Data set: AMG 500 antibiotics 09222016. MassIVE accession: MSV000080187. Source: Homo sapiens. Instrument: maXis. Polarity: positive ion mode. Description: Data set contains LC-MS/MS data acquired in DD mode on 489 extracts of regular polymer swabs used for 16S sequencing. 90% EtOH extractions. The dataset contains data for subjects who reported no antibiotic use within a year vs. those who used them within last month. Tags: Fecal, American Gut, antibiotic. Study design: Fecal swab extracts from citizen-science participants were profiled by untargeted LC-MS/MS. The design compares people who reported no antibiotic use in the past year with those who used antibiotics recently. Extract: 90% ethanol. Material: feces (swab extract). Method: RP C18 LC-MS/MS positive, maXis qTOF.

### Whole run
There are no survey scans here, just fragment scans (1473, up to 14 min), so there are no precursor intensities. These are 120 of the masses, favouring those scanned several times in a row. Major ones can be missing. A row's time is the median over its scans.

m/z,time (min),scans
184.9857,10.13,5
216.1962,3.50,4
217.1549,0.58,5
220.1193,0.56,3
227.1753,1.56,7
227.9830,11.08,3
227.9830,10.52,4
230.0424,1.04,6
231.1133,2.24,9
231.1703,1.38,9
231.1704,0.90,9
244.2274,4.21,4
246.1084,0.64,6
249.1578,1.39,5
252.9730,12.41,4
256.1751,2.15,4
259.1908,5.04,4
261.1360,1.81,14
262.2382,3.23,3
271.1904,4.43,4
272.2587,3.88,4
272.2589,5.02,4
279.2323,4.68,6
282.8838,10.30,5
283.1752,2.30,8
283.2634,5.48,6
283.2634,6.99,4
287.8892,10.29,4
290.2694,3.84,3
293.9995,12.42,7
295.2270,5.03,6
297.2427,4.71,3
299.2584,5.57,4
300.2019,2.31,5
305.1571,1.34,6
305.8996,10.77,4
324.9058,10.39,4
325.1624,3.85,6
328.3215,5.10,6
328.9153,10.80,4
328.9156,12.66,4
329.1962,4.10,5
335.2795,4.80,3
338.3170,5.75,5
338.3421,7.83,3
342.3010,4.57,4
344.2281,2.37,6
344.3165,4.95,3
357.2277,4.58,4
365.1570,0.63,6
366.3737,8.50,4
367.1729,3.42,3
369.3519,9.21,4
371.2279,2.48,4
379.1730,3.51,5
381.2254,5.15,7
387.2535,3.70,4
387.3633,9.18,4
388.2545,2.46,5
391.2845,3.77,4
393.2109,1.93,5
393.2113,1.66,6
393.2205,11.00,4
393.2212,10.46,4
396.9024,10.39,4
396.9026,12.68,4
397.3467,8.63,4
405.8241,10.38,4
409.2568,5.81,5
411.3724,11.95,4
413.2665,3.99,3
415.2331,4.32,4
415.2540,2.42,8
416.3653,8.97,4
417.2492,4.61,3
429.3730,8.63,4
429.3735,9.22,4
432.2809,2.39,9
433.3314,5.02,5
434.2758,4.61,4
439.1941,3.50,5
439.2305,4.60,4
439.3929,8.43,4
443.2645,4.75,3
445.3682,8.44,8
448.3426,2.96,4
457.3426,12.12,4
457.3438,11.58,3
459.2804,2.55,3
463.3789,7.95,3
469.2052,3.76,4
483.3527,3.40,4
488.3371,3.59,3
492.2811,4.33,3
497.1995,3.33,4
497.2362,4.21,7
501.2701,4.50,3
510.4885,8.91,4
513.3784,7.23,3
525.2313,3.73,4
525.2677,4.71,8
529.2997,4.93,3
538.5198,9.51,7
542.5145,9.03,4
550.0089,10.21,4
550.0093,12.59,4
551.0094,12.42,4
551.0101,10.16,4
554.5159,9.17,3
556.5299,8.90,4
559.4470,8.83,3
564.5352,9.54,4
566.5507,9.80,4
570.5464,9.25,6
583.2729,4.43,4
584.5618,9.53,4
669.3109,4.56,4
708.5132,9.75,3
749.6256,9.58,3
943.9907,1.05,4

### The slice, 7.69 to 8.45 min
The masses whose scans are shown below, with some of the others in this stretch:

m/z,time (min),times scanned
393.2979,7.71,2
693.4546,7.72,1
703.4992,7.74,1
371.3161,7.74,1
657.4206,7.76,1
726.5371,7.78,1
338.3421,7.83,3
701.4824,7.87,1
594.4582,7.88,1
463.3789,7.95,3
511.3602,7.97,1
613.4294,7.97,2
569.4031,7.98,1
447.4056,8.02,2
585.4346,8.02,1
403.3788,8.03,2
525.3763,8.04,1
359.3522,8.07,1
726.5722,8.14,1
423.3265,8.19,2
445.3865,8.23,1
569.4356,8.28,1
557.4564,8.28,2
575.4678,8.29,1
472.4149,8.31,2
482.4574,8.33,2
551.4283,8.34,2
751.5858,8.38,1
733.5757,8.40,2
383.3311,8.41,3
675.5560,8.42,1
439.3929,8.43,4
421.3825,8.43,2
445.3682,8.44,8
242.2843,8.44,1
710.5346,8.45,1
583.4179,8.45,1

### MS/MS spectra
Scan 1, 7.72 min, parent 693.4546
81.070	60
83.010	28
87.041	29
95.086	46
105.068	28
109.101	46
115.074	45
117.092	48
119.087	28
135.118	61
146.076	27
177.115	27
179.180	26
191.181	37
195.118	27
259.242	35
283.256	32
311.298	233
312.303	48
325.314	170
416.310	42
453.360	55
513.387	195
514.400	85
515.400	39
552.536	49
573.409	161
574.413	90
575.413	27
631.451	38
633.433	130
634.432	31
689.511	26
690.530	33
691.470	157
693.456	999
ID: Low-mass fragments fit 109.101 C8H13+, 95.086 C7H11+.

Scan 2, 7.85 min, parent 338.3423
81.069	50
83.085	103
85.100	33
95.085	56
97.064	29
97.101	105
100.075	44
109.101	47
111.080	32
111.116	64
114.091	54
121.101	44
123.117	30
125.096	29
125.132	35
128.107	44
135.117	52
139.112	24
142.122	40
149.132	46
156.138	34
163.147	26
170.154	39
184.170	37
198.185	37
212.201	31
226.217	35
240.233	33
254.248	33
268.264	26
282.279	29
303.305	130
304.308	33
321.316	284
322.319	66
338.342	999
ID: [M+H]+ of FA 22:1 amide, C22H43NO; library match, given at the level the spectrum supports. Belongs to fatty acid amide.
Peak assignments:
338.342 = C22H44NO+ (precursor)
303.305 = C22H39+
282.279 = C18H36NO+
268.264 = C17H34NO+
254.248 = C16H32NO+
226.217 = C14H28NO+
212.201 = C13H26NO+
198.185 = C12H24NO+
184.170 = C11H22NO+
170.154 = C10H20NO+
163.147 = C12H19+
156.138 = C9H18NO+
149.132 = C11H17+
142.122 = C8H16NO+
139.112 = C9H15O+
135.117 = C10H15+
128.107 = C7H14NO+
125.132 = C9H17+
125.096 = C8H13O+
123.117 = C9H15+
121.101 = C9H13+
114.091 = C6H12NO+
111.116 = C8H15+
111.080 = C7H11O+
109.101 = C8H13+
100.075 = C5H10NO+
97.101 = C7H13+
97.064 = C6H9O+
95.085 = C7H11+
85.100 = C6H13+
83.085 = C6H11+
81.069 = C6H9+

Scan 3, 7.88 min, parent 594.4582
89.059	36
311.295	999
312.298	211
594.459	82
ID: Ranked ion formulas (unconfirmed): C31H64NO9+, score 0.62. Top candidate: [M+NH4]+ of C31H60O9.

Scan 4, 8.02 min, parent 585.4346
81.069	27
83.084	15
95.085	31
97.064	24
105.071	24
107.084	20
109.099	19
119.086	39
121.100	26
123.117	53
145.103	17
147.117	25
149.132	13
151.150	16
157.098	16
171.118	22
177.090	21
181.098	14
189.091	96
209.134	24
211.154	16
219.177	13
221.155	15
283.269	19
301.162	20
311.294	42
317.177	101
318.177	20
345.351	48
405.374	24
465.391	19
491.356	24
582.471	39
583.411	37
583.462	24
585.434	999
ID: Low-mass fragments fit 149.132 C11H17+, 147.117 C11H15+, 123.117 C9H15+, 119.086 C9H11+, 97.064 C6H9O+.

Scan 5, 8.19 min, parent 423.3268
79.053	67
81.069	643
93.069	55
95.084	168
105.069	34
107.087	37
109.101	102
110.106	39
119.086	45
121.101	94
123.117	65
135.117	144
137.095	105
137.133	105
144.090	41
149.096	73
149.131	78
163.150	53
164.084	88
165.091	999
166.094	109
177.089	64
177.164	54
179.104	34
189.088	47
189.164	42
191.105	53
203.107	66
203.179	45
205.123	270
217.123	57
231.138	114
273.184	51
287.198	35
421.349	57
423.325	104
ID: The ion is C29H43O2+. Likely class: Prenol lipids.
Peak assignments:
423.325 = C29H43O2+ (precursor)
273.184 = C18H25O2+
231.138 = C15H19O2+
205.123 = C13H17O2+
203.179 = C15H23+
203.107 = C13H15O2+
191.105 = C12H15O2+
189.164 = C14H21+
177.164 = C13H21+
165.091 = C10H13O2+
149.131 = C11H17+
149.096 = C10H13O+
137.133 = C10H17+
137.095 = C9H13O+
135.117 = C10H15+
123.117 = C9H15+
121.101 = C9H13+
119.086 = C9H11+
109.101 = C8H13+
93.069 = C7H9+
81.069 = C6H9+

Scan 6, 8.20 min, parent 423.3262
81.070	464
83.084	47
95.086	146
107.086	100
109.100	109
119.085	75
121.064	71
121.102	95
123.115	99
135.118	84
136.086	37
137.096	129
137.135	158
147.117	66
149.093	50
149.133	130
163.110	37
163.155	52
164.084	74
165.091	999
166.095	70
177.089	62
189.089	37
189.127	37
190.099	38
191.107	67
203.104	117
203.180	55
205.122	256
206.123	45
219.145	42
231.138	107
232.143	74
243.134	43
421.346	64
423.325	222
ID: The ion is C29H43O2+. Likely class: Prenol lipids.
Peak assignments:
423.325 = C29H43O2+ (precursor)
231.138 = C15H19O2+
205.122 = C13H17O2+
203.180 = C15H23+
191.107 = C12H15O2+
165.091 = C10H13O2+
149.133 = C11H17+
147.117 = C11H15+
137.096 = C9H13O+
121.064 = C8H9O+
119.085 = C9H11+
109.100 = C8H13+
107.086 = C8H11+
95.086 = C7H11+
81.070 = C6H9+

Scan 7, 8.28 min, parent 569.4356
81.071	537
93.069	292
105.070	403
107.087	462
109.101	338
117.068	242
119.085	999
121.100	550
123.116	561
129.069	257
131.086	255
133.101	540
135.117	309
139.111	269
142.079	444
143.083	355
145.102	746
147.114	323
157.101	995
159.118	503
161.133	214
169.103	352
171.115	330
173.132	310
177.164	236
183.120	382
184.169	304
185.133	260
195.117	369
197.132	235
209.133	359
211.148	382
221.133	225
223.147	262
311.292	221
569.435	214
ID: [M+H]+ of C40H56O2; probably Zeaxanthin, CC(C=CC=C(C)C=CC1=C(C)CC(O)CC1(C)C)=CC=CC=C(C)C=CC=C(C)C=CC1=C(C)CC(O)CC1(C)C or a near isomer. Likely class: Prenol lipids.
Peak assignments:
569.435 = C40H57O2+ (precursor)
223.147 = C17H19+
211.148 = C16H19+
209.133 = C16H17+
197.132 = C15H17+
195.117 = C15H15+
177.164 = C13H21+
173.132 = C13H17+
157.101 = C12H13+
139.111 = C9H15O+
135.117 = C10H15+
133.101 = C10H13+
131.086 = C10H11+
129.069 = C10H9+
123.116 = C9H15+
121.100 = C9H13+
119.085 = C9H11+
109.101 = C8H13+
105.070 = C8H9+
93.069 = C7H9+
Structure candidates for C40H56O2 [M+H]+, most likely first:
Zeaxanthin, CC(C=CC=C(C)C=CC1=C(C)CC(O)CC1(C)C)=CC=CC=C(C)C=CC=C(C)C=CC1=C(C)CC(O)CC1(C)C: 41%
Isozeaxanthin, CC(C=CC=C(C)C=CC1=C(C)C(O)CCC1(C)C)=CC=CC=C(C)C=CC=C(C)C=CC1=C(C)C(O)CCC1(C)C: 3%
none of these: 56%

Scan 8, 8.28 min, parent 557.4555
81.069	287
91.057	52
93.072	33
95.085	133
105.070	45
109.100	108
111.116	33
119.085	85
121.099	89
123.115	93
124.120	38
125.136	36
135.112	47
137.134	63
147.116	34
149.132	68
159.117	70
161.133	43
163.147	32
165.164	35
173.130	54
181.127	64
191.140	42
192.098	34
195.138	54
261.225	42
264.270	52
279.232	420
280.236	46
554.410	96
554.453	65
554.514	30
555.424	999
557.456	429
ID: Best ion formula, uncertain: C36H61O4+.

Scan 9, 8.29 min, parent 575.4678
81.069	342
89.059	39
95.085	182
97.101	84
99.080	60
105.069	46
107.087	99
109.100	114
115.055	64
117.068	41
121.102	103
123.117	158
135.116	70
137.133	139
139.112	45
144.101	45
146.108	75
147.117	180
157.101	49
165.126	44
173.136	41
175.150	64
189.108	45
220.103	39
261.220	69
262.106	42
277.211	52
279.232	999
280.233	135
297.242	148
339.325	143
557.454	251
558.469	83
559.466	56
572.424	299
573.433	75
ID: C36H63O5+; most likely C36H62O5 as [M+H]+. No structure assigned.
Peak assignments:
557.454 = C36H61O4+
339.325 = C22H43O2+
297.242 = C18H33O3+
279.232 = C18H31O2+
157.101 = C12H13+
147.117 = C11H15+
139.112 = C9H15O+
137.133 = C10H17+
135.116 = C10H15+
123.117 = C9H15+
121.102 = C9H13+
105.069 = C8H9+
99.080 = C6H11O+
97.101 = C7H13+
95.085 = C7H11+
81.069 = C6H9+
Structure candidates for C36H62O5 [M+H]+, most likely first:
CCCCCC1OC1CC=CCCCCCCCC(=O)OC(=O)CCCCCCCC=CCC1OC1CCCCC (in silico): 13%
none of these: 87%

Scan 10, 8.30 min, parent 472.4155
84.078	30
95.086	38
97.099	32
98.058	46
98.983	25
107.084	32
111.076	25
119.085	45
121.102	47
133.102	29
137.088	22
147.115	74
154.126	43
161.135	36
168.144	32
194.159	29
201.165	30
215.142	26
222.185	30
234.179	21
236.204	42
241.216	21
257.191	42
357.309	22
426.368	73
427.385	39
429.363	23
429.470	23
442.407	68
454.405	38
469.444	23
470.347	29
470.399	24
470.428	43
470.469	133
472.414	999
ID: Low-mass fragments fit 119.085 C9H11+, 95.086 C7H11+.

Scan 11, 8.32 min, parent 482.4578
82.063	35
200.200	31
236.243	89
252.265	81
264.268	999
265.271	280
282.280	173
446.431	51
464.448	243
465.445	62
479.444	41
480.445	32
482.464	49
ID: Ranked ion formulas (unconfirmed): C30H60NO3+, score 0.48. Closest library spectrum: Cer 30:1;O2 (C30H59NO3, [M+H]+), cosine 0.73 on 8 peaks; too weak to name it.

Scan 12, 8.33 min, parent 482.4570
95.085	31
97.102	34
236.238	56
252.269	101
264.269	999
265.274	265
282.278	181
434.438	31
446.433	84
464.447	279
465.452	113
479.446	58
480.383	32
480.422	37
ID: Cer 18:1;O2/12:0, C30H59NO3, [M+H]+; ceramide by its class-specific fragments.
Peak assignments:
464.447 = C30H58NO2+
282.278 = C18H36NO+
264.269 = C18H34N+
236.238 = C16H30N+

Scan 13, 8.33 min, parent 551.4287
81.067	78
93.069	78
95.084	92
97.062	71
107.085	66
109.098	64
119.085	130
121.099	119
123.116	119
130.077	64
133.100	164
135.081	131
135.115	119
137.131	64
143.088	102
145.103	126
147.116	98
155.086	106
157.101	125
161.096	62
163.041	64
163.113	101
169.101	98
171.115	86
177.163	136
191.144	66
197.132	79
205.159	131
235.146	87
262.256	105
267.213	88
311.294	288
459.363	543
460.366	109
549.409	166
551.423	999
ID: Low-mass fragments fit 169.101 C13H13+, 157.101 C12H13+, 147.116 C11H15+, 135.081 C9H11O+, 119.085 C9H11+, 107.085 C8H11+, 93.069 C7H9+.

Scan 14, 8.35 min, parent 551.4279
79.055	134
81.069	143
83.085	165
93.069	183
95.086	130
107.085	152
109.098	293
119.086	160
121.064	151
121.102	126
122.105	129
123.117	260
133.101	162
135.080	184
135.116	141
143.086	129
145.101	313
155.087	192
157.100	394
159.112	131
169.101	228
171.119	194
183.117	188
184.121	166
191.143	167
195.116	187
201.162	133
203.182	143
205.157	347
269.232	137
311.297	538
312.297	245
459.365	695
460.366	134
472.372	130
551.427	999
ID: Low-mass fragments fit 169.101 C13H13+, 145.101 C11H13+, 135.116 C10H15+, 135.080 C9H11O+, 133.101 C10H13+, 121.064 C8H9O+, 107.085 C8H11+, 95.086 C7H11+.

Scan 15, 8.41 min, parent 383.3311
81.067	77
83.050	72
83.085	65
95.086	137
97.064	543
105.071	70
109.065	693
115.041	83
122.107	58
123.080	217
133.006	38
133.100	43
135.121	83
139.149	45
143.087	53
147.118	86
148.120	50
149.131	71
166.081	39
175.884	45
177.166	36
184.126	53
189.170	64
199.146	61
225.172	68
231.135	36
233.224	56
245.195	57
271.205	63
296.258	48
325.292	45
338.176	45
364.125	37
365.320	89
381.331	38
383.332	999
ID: The ion is C27H43O+. Likely class: Steroids and steroid derivatives.
Peak assignments:
383.332 = C27H43O+ (precursor)
365.320 = C27H41+
271.205 = C19H27O+
149.131 = C11H17+
123.080 = C8H11O+
109.065 = C7H9O+
105.071 = C8H9+
97.064 = C6H9O+
95.086 = C7H11+
83.085 = C6H11+
83.050 = C5H7O+
Structure candidates for C27H42O [M+H]+, most likely first:
CCCCC=CC(C)C1CCC2C3CCC4=CC(=O)CCC4(C)C3CCC12C: 10%
CCC(C)C=CC(C)C1CCC2C3CCC4=CC(=O)CCC4(C)C3CCC12C: 8%
CC(C)CCCC(C)C1CCC2C3=CCC4=CC(=O)CCC4(C)C3CCC21C: 6%
CC(C)CC=CC(C)C1CCC2C3CCC4=CC(=O)CCC4(C)C3CCC12C: 4%
CC(C)CCCC(C)C1=CCC2C3CCC4=CC(=O)CCC4(C)C3CCC12C: 4%
none of these: 68%

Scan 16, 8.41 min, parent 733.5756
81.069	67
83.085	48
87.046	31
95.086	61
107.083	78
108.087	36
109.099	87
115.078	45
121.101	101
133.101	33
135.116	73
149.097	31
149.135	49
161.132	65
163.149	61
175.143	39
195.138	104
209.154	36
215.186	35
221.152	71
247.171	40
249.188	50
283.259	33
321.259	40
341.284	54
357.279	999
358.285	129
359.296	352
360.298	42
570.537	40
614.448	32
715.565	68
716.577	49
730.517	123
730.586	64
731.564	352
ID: Low-mass fragments fit 161.132 C12H17+, 121.101 C9H13+, 81.069 C6H9+.

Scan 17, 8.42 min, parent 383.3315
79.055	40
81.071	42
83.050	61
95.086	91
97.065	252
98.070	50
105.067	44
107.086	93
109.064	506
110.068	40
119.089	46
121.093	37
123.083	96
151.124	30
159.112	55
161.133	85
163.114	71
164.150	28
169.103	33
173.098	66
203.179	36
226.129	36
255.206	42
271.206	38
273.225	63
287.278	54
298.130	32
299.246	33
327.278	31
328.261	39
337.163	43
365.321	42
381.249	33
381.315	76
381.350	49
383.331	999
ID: Best ion formula, uncertain: C27H43O+. Likely class: Steroids and steroid derivatives.
Peak assignments:
383.331 = C27H43O+ (precursor)
271.206 = C19H27O+
203.179 = C15H23+
109.064 = C7H9O+
97.065 = C6H9O+
95.086 = C7H11+
83.050 = C5H7O+
79.055 = C6H7+
Structure candidates, most likely first:
CCC(C)C=CC(C)C1CCC2C3CCC4=CC(=O)CCC4(C)C3CCC12C as [M+H]+: 14%
CC(C)CCCC(C)C1=CCC2C3CCC4=CC(=O)CCC4(C)C3CCC12C as [M+H]+: 6%
CC(C)CCCC(C)C1(O)CCC2C3CCC4=CC(=O)CCC4(C)C3CCC21C as [M+H-H2O]+: 5%
C=C(CCCC(C)C)C1CCC2C3CCC4=CC(=O)CCC4(C)C3CCC12C as [M+H]+: 4%
CCCCC=CC(C)C1CCC2C3CCC4=CC(=O)CCC4(C)C3CCC12C as [M+H]+: 3%
none of these: 68%

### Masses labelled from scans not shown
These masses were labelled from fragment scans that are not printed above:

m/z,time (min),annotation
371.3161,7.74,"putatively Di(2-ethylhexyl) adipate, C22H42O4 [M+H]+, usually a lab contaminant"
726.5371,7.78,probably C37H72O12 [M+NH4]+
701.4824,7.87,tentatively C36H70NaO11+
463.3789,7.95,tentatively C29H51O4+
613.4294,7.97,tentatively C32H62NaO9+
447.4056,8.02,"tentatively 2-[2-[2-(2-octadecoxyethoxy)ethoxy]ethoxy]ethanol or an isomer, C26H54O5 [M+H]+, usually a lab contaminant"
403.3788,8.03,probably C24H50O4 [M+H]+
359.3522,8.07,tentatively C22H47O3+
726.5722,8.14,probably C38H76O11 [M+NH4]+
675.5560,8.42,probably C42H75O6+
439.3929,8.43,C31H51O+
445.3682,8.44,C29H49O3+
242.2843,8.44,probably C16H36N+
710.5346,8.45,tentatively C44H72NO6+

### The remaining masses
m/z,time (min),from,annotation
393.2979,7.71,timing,"probably [M+Na]+ of the molecule that gives 371.3161 (putatively Di(2-ethylhexyl) adipate), usually a lab contaminant"
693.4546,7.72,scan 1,unknown
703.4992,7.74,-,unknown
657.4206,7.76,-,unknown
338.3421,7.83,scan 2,"putatively FA 22:1 amide, C22H43NO [M+H]+, usually a lab contaminant"
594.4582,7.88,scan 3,unknown
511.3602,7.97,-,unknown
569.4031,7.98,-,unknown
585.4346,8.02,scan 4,unknown
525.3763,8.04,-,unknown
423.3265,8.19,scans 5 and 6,C29H43O2+
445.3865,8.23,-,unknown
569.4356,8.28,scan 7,"likely Zeaxanthin or an isomer, C40H56O2 [M+H]+"
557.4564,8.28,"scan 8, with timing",probably [M+H-H2O]+ of the molecule that gives 575.4678 (C36H62O5)
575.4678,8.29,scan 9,probably C36H62O5 [M+H]+
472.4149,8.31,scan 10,unknown
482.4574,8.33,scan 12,"Cer 18:1;O2/12:0, C30H59NO3 [M+H]+"
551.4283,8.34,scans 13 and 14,unknown
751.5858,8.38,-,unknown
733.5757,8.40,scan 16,unknown
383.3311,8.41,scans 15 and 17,C27H43O+
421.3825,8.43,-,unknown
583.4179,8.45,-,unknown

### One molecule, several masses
- At 7.74 min, 2 masses probably come from one molecule, putatively Di(2-ethylhexyl) adipate (C22H42O4), usually a lab contaminant: 371.3161 [M+H]+ and 393.2979 [M+Na]+.
- At 8.29 min, 2 masses probably come from one molecule, C36H62O5: 575.4678 [M+H]+ and 557.4564 [M+H-H2O]+.